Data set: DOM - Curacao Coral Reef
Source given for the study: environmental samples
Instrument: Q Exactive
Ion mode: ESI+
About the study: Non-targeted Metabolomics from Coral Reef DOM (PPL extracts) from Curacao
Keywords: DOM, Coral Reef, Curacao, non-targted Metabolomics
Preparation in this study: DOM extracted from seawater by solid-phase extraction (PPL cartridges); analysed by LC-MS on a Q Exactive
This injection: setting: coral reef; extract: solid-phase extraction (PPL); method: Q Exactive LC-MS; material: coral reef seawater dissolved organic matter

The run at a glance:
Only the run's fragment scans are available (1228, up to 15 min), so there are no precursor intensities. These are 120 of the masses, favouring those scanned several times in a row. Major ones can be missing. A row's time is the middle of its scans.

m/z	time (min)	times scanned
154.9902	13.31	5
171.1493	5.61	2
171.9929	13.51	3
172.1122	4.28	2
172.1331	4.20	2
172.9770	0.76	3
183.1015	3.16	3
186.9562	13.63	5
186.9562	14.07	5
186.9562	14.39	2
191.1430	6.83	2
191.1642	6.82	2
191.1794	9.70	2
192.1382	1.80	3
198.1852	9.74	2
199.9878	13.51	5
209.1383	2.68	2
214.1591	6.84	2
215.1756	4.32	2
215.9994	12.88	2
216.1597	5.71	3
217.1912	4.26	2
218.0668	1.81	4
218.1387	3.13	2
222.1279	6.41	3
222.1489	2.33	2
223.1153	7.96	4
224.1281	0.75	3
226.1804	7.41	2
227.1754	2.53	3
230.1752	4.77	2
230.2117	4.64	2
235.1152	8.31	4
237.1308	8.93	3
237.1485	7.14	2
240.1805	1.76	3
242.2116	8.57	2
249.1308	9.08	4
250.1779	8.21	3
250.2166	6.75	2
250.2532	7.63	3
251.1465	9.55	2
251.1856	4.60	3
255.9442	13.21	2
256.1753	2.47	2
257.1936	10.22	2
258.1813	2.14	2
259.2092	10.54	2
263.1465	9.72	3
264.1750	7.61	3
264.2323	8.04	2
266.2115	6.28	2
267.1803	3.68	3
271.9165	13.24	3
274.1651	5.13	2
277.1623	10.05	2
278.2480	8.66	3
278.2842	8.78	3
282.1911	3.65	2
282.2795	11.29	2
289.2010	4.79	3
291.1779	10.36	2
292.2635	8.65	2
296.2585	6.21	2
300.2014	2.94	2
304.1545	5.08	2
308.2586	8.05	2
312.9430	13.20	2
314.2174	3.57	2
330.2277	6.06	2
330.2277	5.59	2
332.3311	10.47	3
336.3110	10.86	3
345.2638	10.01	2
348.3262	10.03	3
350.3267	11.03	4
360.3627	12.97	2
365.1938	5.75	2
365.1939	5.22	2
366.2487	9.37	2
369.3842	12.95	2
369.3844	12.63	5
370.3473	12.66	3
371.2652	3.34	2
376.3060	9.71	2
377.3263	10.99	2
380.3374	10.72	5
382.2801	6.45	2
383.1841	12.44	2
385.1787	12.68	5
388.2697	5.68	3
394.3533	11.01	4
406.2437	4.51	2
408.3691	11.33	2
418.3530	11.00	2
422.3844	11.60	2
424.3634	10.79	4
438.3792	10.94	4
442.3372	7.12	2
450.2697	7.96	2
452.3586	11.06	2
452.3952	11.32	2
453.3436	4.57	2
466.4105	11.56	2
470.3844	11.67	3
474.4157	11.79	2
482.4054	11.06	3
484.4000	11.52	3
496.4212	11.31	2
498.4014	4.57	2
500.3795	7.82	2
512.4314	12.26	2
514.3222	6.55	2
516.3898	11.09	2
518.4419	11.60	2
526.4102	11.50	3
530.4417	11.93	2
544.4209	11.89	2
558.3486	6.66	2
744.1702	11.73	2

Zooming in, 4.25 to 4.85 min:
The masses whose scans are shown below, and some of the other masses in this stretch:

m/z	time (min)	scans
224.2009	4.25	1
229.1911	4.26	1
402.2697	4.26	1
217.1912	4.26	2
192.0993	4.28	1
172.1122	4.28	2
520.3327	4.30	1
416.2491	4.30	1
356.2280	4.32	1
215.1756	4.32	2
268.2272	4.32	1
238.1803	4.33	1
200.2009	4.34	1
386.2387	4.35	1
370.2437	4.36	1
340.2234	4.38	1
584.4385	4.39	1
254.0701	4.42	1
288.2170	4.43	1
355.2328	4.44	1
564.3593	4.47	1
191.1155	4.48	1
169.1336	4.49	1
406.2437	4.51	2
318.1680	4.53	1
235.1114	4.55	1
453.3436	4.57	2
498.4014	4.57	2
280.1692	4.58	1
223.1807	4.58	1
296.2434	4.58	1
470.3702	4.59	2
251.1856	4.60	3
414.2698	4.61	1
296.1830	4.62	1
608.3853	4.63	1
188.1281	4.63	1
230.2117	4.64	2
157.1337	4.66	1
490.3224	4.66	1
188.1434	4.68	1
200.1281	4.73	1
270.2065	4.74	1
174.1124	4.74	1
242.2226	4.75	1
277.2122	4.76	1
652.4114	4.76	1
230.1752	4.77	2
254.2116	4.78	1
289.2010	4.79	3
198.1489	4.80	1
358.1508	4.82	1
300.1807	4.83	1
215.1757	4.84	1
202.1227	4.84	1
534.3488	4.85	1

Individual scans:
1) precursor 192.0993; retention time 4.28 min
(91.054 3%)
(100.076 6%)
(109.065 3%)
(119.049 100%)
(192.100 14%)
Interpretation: The ion is C9H15NNaO2+. This ion alone may not settle the call.
Assigned peaks: 100.076 C5H10NO+; 119.049 C8H7O+; 192.100 C9H15NNaO2+ (precursor)

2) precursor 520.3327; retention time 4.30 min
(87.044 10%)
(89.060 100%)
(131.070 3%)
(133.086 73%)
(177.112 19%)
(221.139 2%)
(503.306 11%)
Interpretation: [M+NH4]+, C22H46O12, OCCOCCOCCOCCOCCOCCOCCOCCOCCOCCOCCO, undecaethylene glycol [level 2].
Assigned peaks: 87.044 C4H7O2+; 89.060 C4H9O2+; 131.070 C6H11O3+; 133.086 C6H13O3+; 177.112 C8H17O4+; 221.139 C10H21O5+; 503.306 C22H47O12+

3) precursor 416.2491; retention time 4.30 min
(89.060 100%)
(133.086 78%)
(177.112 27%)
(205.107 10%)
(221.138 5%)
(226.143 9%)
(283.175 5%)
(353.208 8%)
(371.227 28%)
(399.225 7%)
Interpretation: Likely formula C17H34O10 ([M+NH4]+, ion C17H38NO10+).
Assigned peaks: 89.060 C4H9O2+; 133.086 C6H13O3+; 177.112 C8H17O4+; 205.107 C9H17O5+; 221.138 C10H21O5+; 226.143 C12H20NO3+; 283.175 C12H27O7+; 371.227 C16H35O9+
Ranked candidates for C17H34O10 [M+NH4]+: 20% O=COCCOCCOCCOCCOCCOCCOCCOCCO (in silico); 80% not listed

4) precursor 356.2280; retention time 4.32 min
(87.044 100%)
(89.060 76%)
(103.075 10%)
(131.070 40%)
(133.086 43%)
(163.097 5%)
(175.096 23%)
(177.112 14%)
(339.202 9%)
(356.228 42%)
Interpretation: Likely formula C15H30O8 ([M+NH4]+, ion C15H34NO8+).
Assigned peaks: 87.044 C4H7O2+; 89.060 C4H9O2+; 103.075 C5H11O2+; 131.070 C6H11O3+; 133.086 C6H13O3+; 163.097 C7H15O4+; 175.096 C8H15O4+; 177.112 C8H17O4+; 339.202 C15H31O8+; 356.228 C15H34NO8+ (precursor)
Ranked candidates for C15H30O8 [M+NH4]+: 40% COCCOCCOCCOCCOCCOCCC(=O)OC; 4% COCCOCCOCCOCCOCCOCCOCC=O; 56% not listed

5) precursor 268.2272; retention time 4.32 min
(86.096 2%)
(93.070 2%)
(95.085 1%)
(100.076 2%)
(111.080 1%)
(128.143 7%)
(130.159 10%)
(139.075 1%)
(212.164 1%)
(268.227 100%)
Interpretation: The ion is C16H30NO2+.
Assigned peaks: 86.096 C5H12N+; 93.070 C7H9+; 95.085 C7H11+; 100.076 C5H10NO+; 111.080 C7H11O+; 128.143 C8H18N+; 130.159 C8H20N+; 139.075 C8H11O2+; 212.164 C12H22NO2+; 268.227 C16H30NO2+ (precursor)

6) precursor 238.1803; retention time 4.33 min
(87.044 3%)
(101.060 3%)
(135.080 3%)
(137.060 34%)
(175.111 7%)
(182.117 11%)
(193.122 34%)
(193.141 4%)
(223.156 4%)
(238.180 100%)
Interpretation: Likely formula C14H23NO2 ([M+H]+, ion C14H24NO2+).
Assigned peaks: 87.044 C4H7O2+; 101.060 C5H9O2+; 135.080 C9H11O+; 137.060 C8H9O2+; 175.111 C12H15O+; 182.117 C10H16NO2+; 193.122 C12H17O2+; 223.156 C13H21NO2+•; 238.180 C14H24NO2+ (precursor)

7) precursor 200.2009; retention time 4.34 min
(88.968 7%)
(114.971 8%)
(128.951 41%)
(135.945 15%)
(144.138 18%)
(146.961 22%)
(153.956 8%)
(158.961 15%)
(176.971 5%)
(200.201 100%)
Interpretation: Best ion formula, uncertain: C12H26NO+.

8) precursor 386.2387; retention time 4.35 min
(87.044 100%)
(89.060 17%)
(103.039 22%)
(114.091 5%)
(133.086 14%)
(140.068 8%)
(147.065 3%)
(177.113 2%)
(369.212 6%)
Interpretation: Likely formula C16H32O9 ([M+NH4]+, ion C16H36NO9+).
Assigned peaks: 87.044 C4H7O2+; 89.060 C4H9O2+; 103.039 C4H7O3+; 133.086 C6H13O3+; 369.212 C16H33O9+
Ranked candidates for C16H32O9 [M+NH4]+: 7% CC(=O)OCCOCCOCCOCCOCCOCCOCCO (in silico); 3% COC(=O)CCOCCOCCOCCOCCOCCOCCO; 90% not listed

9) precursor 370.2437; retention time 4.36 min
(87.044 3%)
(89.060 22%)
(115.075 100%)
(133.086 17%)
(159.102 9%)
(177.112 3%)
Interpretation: Likely formula C16H32O8 ([M+NH4]+, ion C16H36NO8+).
Assigned peaks: 89.060 C4H9O2+; 115.075 C6H11O2+; 133.086 C6H13O3+; 159.102 C8H15O3+

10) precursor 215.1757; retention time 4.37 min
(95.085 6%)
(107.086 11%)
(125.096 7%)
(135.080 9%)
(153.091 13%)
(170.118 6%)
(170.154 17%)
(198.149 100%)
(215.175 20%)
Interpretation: Likely formula C11H22N2O2 ([M+H]+, ion C11H23N2O2+).
Assigned peaks: 95.085 C7H11+; 107.086 C8H11+; 125.096 C8H13O+; 170.118 C9H16NO2+; 170.154 C10H20NO+; 198.149 C11H20NO2+; 215.175 C11H23N2O2+ (precursor)
Ranked candidates for C11H22N2O2 [M+H]+: 11% CN(C)C(=O)CCCCCCCC(N)=O (in silico); 7% N'-ethylnonanediamide, CCNC(=O)CCCCCCCC(N)=O; 82% not listed

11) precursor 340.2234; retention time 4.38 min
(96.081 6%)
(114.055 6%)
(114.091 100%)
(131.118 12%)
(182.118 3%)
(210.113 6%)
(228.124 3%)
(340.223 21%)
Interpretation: Likely formula C17H29N3O4 ([M+H]+, ion C17H30N3O4+).
Assigned peaks: 96.081 C6H10N+; 114.055 C5H8NO2+; 114.091 C6H12NO+; 131.118 C6H15N2O+; 210.113 C11H16NO3+; 340.223 C17H30N3O4+ (precursor)

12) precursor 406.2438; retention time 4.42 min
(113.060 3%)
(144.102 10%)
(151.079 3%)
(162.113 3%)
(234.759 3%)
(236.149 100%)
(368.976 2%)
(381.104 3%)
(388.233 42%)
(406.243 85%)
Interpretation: Likely formula C19H35NO8 ([M+H]+, ion C19H36NO8+).
Assigned peaks: 144.102 C7H14NO2+; 236.149 C10H22NO5+; 388.233 C19H34NO7+; 406.243 C19H36NO8+ (precursor)

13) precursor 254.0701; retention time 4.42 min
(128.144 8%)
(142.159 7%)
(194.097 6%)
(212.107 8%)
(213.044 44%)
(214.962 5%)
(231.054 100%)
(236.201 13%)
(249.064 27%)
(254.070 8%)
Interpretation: Reads as metal adduct ion.

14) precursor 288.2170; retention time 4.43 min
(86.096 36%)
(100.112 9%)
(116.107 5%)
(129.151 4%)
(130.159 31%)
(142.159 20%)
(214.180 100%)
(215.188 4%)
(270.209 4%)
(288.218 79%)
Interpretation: The ion is C15H30NO4+.
Assigned peaks: 86.096 C5H12N+; 100.112 C6H14N+; 116.107 C6H14NO+; 130.159 C8H20N+; 142.159 C9H20N+; 214.180 C12H24NO2+; 288.218 C15H30NO4+ (precursor)

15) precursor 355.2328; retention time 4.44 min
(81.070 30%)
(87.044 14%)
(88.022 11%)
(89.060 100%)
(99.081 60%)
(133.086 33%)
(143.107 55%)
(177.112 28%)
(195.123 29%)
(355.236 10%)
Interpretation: Likely formula C16H34O8 ([M+H]+, ion C16H35O8+).
Assigned peaks: 81.070 C6H9+; 87.044 C4H7O2+; 89.060 C4H9O2+; 99.081 C6H11O+; 133.086 C6H13O3+; 143.107 C8H15O2+; 177.112 C8H17O4+; 195.123 C8H19O5+; 355.236 C16H35O8+ (precursor)
Ranked candidates for C16H34O8 [M+H]+: 15% CCC(CO)(COCCOCCO)COCCOCCOCCO (in silico); 85% not listed

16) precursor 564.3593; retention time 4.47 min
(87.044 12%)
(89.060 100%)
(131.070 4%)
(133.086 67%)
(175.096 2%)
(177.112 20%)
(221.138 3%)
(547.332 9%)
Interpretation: Level 2: dodecaethylene glycol | C24H50O13 | [M+NH4]+ | OCCOCCOCCOCCOCCOCCOCCOCCOCCOCCOCCOCCO.
Assigned peaks: 87.044 C4H7O2+; 89.060 C4H9O2+; 131.070 C6H11O3+; 133.086 C6H13O3+; 175.096 C8H15O4+; 177.112 C8H17O4+; 221.138 C10H21O5+; 547.332 C24H51O13+

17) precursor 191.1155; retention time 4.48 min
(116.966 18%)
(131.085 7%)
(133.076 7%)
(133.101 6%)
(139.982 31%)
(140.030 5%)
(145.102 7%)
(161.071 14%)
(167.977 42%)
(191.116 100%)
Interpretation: The ion is C9H16N2NaO+. This ion alone may not settle the call.

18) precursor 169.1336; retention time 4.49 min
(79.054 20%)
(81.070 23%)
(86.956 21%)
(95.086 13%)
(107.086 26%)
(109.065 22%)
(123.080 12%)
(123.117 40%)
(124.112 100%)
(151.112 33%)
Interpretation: Likely formula C9H16N2O ([M+H]+, ion C9H17N2O+).
Assigned peaks: 79.054 C6H7+; 81.070 C6H9+; 95.086 C7H11+; 107.086 C8H11+; 109.065 C7H9O+; 123.080 C8H11O+; 124.112 C8H14N+

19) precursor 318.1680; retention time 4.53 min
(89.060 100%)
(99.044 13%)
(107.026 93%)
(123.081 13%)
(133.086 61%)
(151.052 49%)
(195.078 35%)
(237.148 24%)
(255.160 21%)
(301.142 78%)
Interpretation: Tentatively OCCOCCOCCOCCOCCOCCCl (C12H25ClO6, [M+NH4]+). Class: Organooxygen compounds.
Assigned peaks: 89.060 C4H9O2+; 99.044 C5H7O2+; 107.026 C4H8ClO+; 123.081 C8H11O+; 133.086 C6H13O3+; 151.052 C6H12ClO2+; 301.142 C12H26ClO6+
Ranked candidates for C12H25ClO6 [M+NH4]+: 52% OCCOCCOCCOCCOCCOCCCl; 48% not listed

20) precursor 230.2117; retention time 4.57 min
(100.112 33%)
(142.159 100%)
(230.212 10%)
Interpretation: Likely formula C13H27NO2 ([M+H]+, ion C13H28NO2+).
Assigned peaks: 100.112 C6H14N+; 142.159 C9H20N+; 230.212 C13H28NO2+ (precursor)
Ranked candidates for C13H27NO2 [M+H]+: 29% methyl 3-(dibutylamino)-2-methylpropanoate, CCCCN(CCCC)CC(C)C(=O)OC; 4% ethyl 3-(dibutylamino)propanoate, CCCCN(CCCC)CCC(=O)OCC; 3% 1-(dibutylamino)pent-4-ene-2,3-diol, C=CC(O)C(O)CN(CCCC)CCCC; 64% not listed

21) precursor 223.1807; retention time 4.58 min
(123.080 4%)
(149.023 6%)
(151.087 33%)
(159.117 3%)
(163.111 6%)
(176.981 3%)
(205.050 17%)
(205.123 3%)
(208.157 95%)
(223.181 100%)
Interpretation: Likely formula C13H22N2O ([M+H]+, ion C13H23N2O+).
Assigned peaks: 123.080 C8H11O+; 151.087 C8H11N2O+; 163.111 C11H15O+; 208.157 C12H20N2O+•; 223.181 C13H23N2O+ (precursor)
Ranked candidates for C13H22N2O [M+H]+: 8% CCC(C)c1ncc(CC(C)C)nc1OC; 6% 2,6-ditert-butyl-3-methylpyrimidin-4-one, Cn1c(C(C)(C)C)nc(C(C)(C)C)cc1=O; 86% not listed

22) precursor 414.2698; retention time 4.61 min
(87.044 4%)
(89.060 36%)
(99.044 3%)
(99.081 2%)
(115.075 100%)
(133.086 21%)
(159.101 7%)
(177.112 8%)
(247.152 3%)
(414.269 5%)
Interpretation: Likely formula C18H36O9 ([M+NH4]+, ion C18H40NO9+).
Assigned peaks: 87.044 C4H7O2+; 89.060 C4H9O2+; 115.075 C6H11O2+; 133.086 C6H13O3+; 159.101 C8H15O3+; 177.112 C8H17O4+; 414.269 C18H40NO9+ (precursor)
Ranked candidates for C18H36O9 [M+NH4]+: 46% C=COCCOCCOCCOCCOCCOCCOCCOCCO; 5% CCCC(=O)OCCOCCOCCOCCOCCOCCOCCO; 3% 1,4,7,10,13,16,19,22,25-nonaoxacycloheptacosane, C1COCCOCCOCCOCCOCCOCCOCCOCCO1; 46% not listed

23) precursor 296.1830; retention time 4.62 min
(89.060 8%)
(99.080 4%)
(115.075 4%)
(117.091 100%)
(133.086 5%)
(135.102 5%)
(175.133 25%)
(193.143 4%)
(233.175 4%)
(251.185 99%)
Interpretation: Low-mass fragments fit 135.102 C6H15O3+, 117.091 C6H13O2+, 89.060 C4H9O2+. Candidate ion formulas, none certain: C14H27NNaO4+, score 0.09. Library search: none.

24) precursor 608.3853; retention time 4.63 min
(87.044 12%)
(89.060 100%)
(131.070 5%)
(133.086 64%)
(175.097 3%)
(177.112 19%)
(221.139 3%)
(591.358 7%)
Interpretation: Level 3: C26H54O14 | [M+NH4]+ | HO-PEG13-OH or isomer | OCCOCCOCCOCCOCCOCCOCCOCCOCCOCCOCCOCCOCCO.
Assigned peaks: 87.044 C4H7O2+; 89.060 C4H9O2+; 133.086 C6H13O3+; 177.112 C8H17O4+; 221.139 C10H21O5+

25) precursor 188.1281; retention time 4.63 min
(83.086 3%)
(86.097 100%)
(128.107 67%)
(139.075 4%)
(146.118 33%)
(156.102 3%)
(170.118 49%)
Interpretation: Likely formula C9H17NO3 ([M+H]+, ion C9H18NO3+).
Assigned peaks: 86.097 C5H12N+; 128.107 C7H14NO+; 139.075 C8H11O2+; 146.118 C7H16NO2+; 170.118 C9H16NO2+

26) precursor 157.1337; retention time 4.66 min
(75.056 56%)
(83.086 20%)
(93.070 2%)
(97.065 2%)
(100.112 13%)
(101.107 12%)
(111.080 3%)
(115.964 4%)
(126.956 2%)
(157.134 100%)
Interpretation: Tentatively 1-cyclohexyl-3-methylurea, CNC(=O)NC1CCCCC1 (C8H16N2O, [M+H]+).
Assigned peaks: 75.056 C2H7N2O+; 83.086 C6H11+; 100.112 C6H14N+; 101.107 C5H13N2+; 111.080 C7H11O+; 157.134 C8H17N2O+ (precursor)
Ranked candidates for C8H16N2O [M+H]+: 59% 1-cyclohexyl-3-methylurea, CNC(=O)NC1CCCCC1; 41% not listed

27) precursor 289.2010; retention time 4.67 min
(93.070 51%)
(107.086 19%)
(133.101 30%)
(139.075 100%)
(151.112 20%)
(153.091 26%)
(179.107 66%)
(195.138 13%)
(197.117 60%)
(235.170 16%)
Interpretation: The ion is C15H29O5+.
Assigned peaks: 93.070 C7H9+; 107.086 C8H11+; 133.101 C10H13+; 139.075 C8H11O2+; 151.112 C10H15O+; 153.091 C9H13O2+; 195.138 C12H19O2+; 235.170 C15H23O2+

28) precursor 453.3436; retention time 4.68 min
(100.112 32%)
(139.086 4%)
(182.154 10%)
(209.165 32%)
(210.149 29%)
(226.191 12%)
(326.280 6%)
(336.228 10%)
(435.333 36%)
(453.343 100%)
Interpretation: The ion is C24H45N4O4+.
Assigned peaks: 100.112 C6H14N+; 139.086 C7H11N2O+; 182.154 C11H20NO+; 209.165 C12H21N2O+; 210.149 C12H20NO2+; 226.191 C12H24N3O+; 326.280 C18H36N3O2+; 336.228 C18H30N3O3+; 435.333 C24H43N4O3+; 453.343 C24H45N4O4+ (precursor)

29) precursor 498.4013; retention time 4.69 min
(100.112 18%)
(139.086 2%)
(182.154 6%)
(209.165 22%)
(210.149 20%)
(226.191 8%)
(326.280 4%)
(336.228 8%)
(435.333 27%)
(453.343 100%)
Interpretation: Mass differences fit C2H7N to 453.343. Low-mass fragments fit 100.112 C6H14N+. Formula: undetermined. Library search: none.

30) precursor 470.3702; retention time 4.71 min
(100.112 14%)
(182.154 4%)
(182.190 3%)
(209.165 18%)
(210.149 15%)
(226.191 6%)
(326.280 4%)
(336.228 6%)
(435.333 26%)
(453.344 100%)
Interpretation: Tentatively O=C1CCCCC(=O)NCCCCCCNC(=O)CCCCC(=O)NCCCCCCN1 (C24H44N4O4, [M+NH4]+).
Assigned peaks: 100.112 C6H14N+; 182.154 C11H20NO+; 209.165 C12H21N2O+; 210.149 C12H20NO2+; 226.191 C12H24N3O+; 435.333 C24H43N4O3+; 453.344 C24H45N4O4+
Ranked candidates for C24H44N4O4 [M+NH4]+: 68% O=C1CCCCC(=O)NCCCCCCNC(=O)CCCCC(=O)NCCCCCCN1; 32% not listed

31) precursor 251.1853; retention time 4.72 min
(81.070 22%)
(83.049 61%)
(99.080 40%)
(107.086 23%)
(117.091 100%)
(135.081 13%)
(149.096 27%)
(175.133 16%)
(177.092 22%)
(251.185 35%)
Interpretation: Likely formula C12H26O5 ([M+H]+, ion C12H27O5+).
Assigned peaks: 81.070 C6H9+; 83.049 C5H7O+; 99.080 C6H11O+; 107.086 C8H11+; 117.091 C6H13O2+; 135.081 C9H11O+; 149.096 C10H13O+; 175.133 C9H19O3+; 251.185 C12H27O5+ (precursor)

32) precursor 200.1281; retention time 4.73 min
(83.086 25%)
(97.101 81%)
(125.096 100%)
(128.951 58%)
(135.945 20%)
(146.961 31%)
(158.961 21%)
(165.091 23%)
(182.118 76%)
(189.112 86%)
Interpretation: The ion is C10H18NO3+.
Assigned peaks: 83.086 C6H11+; 97.101 C7H13+; 125.096 C8H13O+; 165.091 C10H13O2+; 182.118 C10H16NO2+

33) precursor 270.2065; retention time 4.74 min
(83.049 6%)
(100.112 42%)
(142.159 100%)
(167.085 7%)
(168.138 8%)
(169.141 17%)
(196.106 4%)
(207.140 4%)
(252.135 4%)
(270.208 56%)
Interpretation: Best ion formula, uncertain: C15H28NO3+.
Assigned peaks: 83.049 C5H7O+; 100.112 C6H14N+; 142.159 C9H20N+; 168.138 C10H18NO+; 270.208 C15H28NO3+ (precursor)

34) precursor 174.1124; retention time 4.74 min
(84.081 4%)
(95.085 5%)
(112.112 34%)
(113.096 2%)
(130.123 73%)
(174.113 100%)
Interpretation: The ion is C8H16NO3+. May be an in-source fragment.
Assigned peaks: 84.081 C5H10N+; 95.085 C7H11+; 112.112 C7H14N+; 130.123 C7H16NO+; 174.113 C8H16NO3+ (precursor)

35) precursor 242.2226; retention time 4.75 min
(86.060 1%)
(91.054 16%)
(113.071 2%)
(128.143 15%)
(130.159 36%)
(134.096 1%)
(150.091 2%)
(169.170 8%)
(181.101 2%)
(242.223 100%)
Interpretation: Candidate ion formulas, none certain: C13H28N3O+, score 0.79. If right, neutral C13H27N3O, [M+H]+. Assuming C13H28N3O+: peaks explained: 169.170 C10H21N2+, 130.159 C8H20N+, 128.143 C8H18N+, 113.071 C5H9N2O+, 91.054 C7H7+. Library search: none.

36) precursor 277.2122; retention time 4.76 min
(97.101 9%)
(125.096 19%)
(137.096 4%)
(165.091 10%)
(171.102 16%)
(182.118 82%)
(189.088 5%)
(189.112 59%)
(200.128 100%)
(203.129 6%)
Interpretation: Low-mass fragments fit 125.096 C8H13O+, 97.101 C7H13+. Candidate ion formulas, none certain: C13H29N2O4+, score 0.45. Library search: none.

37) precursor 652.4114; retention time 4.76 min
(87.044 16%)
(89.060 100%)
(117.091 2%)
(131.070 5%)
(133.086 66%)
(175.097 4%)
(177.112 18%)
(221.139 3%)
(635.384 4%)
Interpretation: [M+NH4]+ of C28H58O15. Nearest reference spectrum HO-PEG14-OH, C(COCCOCCOCCO)OCCOCCOCCOCCOCCOCCOCCOCCOCCOCCO; the fit is partial, so an isomer is as likely.
Assigned peaks: 87.044 C4H7O2+; 89.060 C4H9O2+; 117.091 C6H13O2+; 131.070 C6H11O3+; 133.086 C6H13O3+; 175.097 C8H15O4+; 177.112 C8H17O4+; 221.139 C10H21O5+

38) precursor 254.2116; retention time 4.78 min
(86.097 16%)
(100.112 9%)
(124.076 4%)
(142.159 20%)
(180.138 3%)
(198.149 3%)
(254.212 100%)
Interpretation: The ion is C15H28NO2+.
Assigned peaks: 86.097 C5H12N+; 100.112 C6H14N+; 124.076 C7H10NO+; 142.159 C9H20N+; 180.138 C11H18NO+; 198.149 C11H20NO2+; 254.212 C15H28NO2+ (precursor)

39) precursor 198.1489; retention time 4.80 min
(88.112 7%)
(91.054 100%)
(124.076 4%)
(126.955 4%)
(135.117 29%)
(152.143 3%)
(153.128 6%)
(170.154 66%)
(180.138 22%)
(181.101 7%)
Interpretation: The ion is C11H20NO2+.
Assigned peaks: 88.112 C5H14N+; 91.054 C7H7+; 135.117 C10H15+; 153.128 C10H17O+; 170.154 C10H20NO+; 180.138 C11H18NO+

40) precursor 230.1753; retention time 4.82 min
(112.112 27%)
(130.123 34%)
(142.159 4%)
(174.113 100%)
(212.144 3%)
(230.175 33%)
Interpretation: [M+H]+ of C12H23NO3, probably Icaridin, CCC(C)OC(=O)N1CCCCC1CCO.
Assigned peaks: 112.112 C7H14N+; 130.123 C7H16NO+; 142.159 C9H20N+; 174.113 C8H16NO3+; 230.175 C12H24NO3+ (precursor)
Ranked candidates for C12H23NO3 [M+H]+: 81% Icaridin, CCC(C)OC(=O)N1CCCCC1CCO; 19% not listed

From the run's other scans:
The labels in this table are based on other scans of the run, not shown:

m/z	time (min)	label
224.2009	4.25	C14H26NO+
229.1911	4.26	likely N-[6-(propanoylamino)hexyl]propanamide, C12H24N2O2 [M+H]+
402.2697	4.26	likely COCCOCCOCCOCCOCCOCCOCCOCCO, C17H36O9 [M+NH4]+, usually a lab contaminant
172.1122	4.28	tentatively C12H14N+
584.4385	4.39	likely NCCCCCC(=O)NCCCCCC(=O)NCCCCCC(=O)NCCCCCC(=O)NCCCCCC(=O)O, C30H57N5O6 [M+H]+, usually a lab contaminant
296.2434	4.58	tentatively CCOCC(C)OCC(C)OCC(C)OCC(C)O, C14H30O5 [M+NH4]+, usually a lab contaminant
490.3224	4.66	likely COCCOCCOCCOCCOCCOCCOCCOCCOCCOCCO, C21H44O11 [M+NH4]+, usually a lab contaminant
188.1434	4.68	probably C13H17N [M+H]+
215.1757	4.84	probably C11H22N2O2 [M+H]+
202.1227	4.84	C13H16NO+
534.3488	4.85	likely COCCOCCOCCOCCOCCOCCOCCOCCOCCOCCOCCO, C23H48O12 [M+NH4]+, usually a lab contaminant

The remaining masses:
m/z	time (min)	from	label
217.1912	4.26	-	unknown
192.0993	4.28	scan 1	probably C9H15NNaO2+
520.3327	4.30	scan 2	putatively undecaethylene glycol, C22H46O12 [M+NH4]+, usually a lab contaminant
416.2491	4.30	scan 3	probably C17H34O10 [M+NH4]+
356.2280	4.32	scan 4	probably C15H30O8 [M+NH4]+
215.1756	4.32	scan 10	probably C11H22N2O2 [M+H]+
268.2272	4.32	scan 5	C16H30NO2+
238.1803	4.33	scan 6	probably C14H23NO2 [M+H]+
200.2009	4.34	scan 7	tentatively C12H26NO+
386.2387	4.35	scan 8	probably C16H32O9 [M+NH4]+
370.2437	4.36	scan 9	probably C16H32O8 [M+NH4]+
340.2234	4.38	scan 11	probably C17H29N3O4 [M+H]+
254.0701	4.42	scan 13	probably a metal adduct ion
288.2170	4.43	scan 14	C15H30NO4+
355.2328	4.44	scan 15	probably C16H34O8 [M+H]+
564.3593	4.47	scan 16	putatively dodecaethylene glycol, C24H50O13 [M+NH4]+, usually a lab contaminant
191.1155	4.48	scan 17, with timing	probably [M+Na]+ of the molecule that gives 169.1336 (C9H16N2O)
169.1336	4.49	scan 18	probably C9H16N2O [M+H]+
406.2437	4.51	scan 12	probably C19H35NO8 [M+H]+
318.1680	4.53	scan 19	tentatively OCCOCCOCCOCCOCCOCCCl, C12H25ClO6 [M+NH4]+, usually a lab contaminant
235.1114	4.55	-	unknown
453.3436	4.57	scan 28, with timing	probably [M+H]+ of the molecule that gives 470.3702 (tentatively O=C1CCCCC(=O)NCCCCCCNC(=O)CCCCC(=O)NCCCCCCN1), usually a lab contaminant
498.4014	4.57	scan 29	unknown
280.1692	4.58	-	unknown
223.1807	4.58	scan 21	probably C13H22N2O [M+H]+
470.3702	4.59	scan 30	tentatively O=C1CCCCC(=O)NCCCCCCNC(=O)CCCCC(=O)NCCCCCCN1, C24H44N4O4 [M+NH4]+, usually a lab contaminant
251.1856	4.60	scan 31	probably C12H26O5 [M+H]+
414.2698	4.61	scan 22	probably C18H36O9 [M+NH4]+
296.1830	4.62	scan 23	unknown
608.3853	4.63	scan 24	tentatively HO-PEG13-OH or an isomer, C26H54O14 [M+NH4]+, usually a lab contaminant
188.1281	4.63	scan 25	probably C9H17NO3 [M+H]+
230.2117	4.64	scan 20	probably C13H27NO2 [M+H]+
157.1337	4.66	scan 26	tentatively 1-cyclohexyl-3-methylurea, C8H16N2O [M+H]+, usually a lab contaminant
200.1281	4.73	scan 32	C10H18NO3+
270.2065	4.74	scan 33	tentatively C15H28NO3+
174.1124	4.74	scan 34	C8H16NO3+
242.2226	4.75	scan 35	unknown
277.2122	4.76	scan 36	unknown
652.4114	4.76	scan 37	tentatively HO-PEG14-OH or an isomer, C28H58O15 [M+NH4]+, usually a lab contaminant
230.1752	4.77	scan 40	likely Icaridin, C12H23NO3 [M+H]+
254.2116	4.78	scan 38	C15H28NO2+
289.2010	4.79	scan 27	C15H29O5+
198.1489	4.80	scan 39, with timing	probably [M+H-NH3]+ of the molecule that gives 215.1757 (C11H22N2O2)
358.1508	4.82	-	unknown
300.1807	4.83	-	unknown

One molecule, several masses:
- At 4.49 min, 2 masses probably come from one molecule, C9H16N2O: 169.1336 [M+H]+ and 191.1155 [M+Na]+.
- At 4.59 min, 2 masses probably come from one molecule, tentatively O=C1CCCCC(=O)NCCCCCCNC(=O)CCCCC(=O)NCCCCCCN1 (C24H44N4O4), usually a lab contaminant: 470.3702 [M+NH4]+ and 453.3436 [M+H]+.
- At 4.84 min, 2 masses probably come from one molecule, C11H22N2O2: 215.1757 [M+H]+ and 198.1489 [M+H-NH3]+.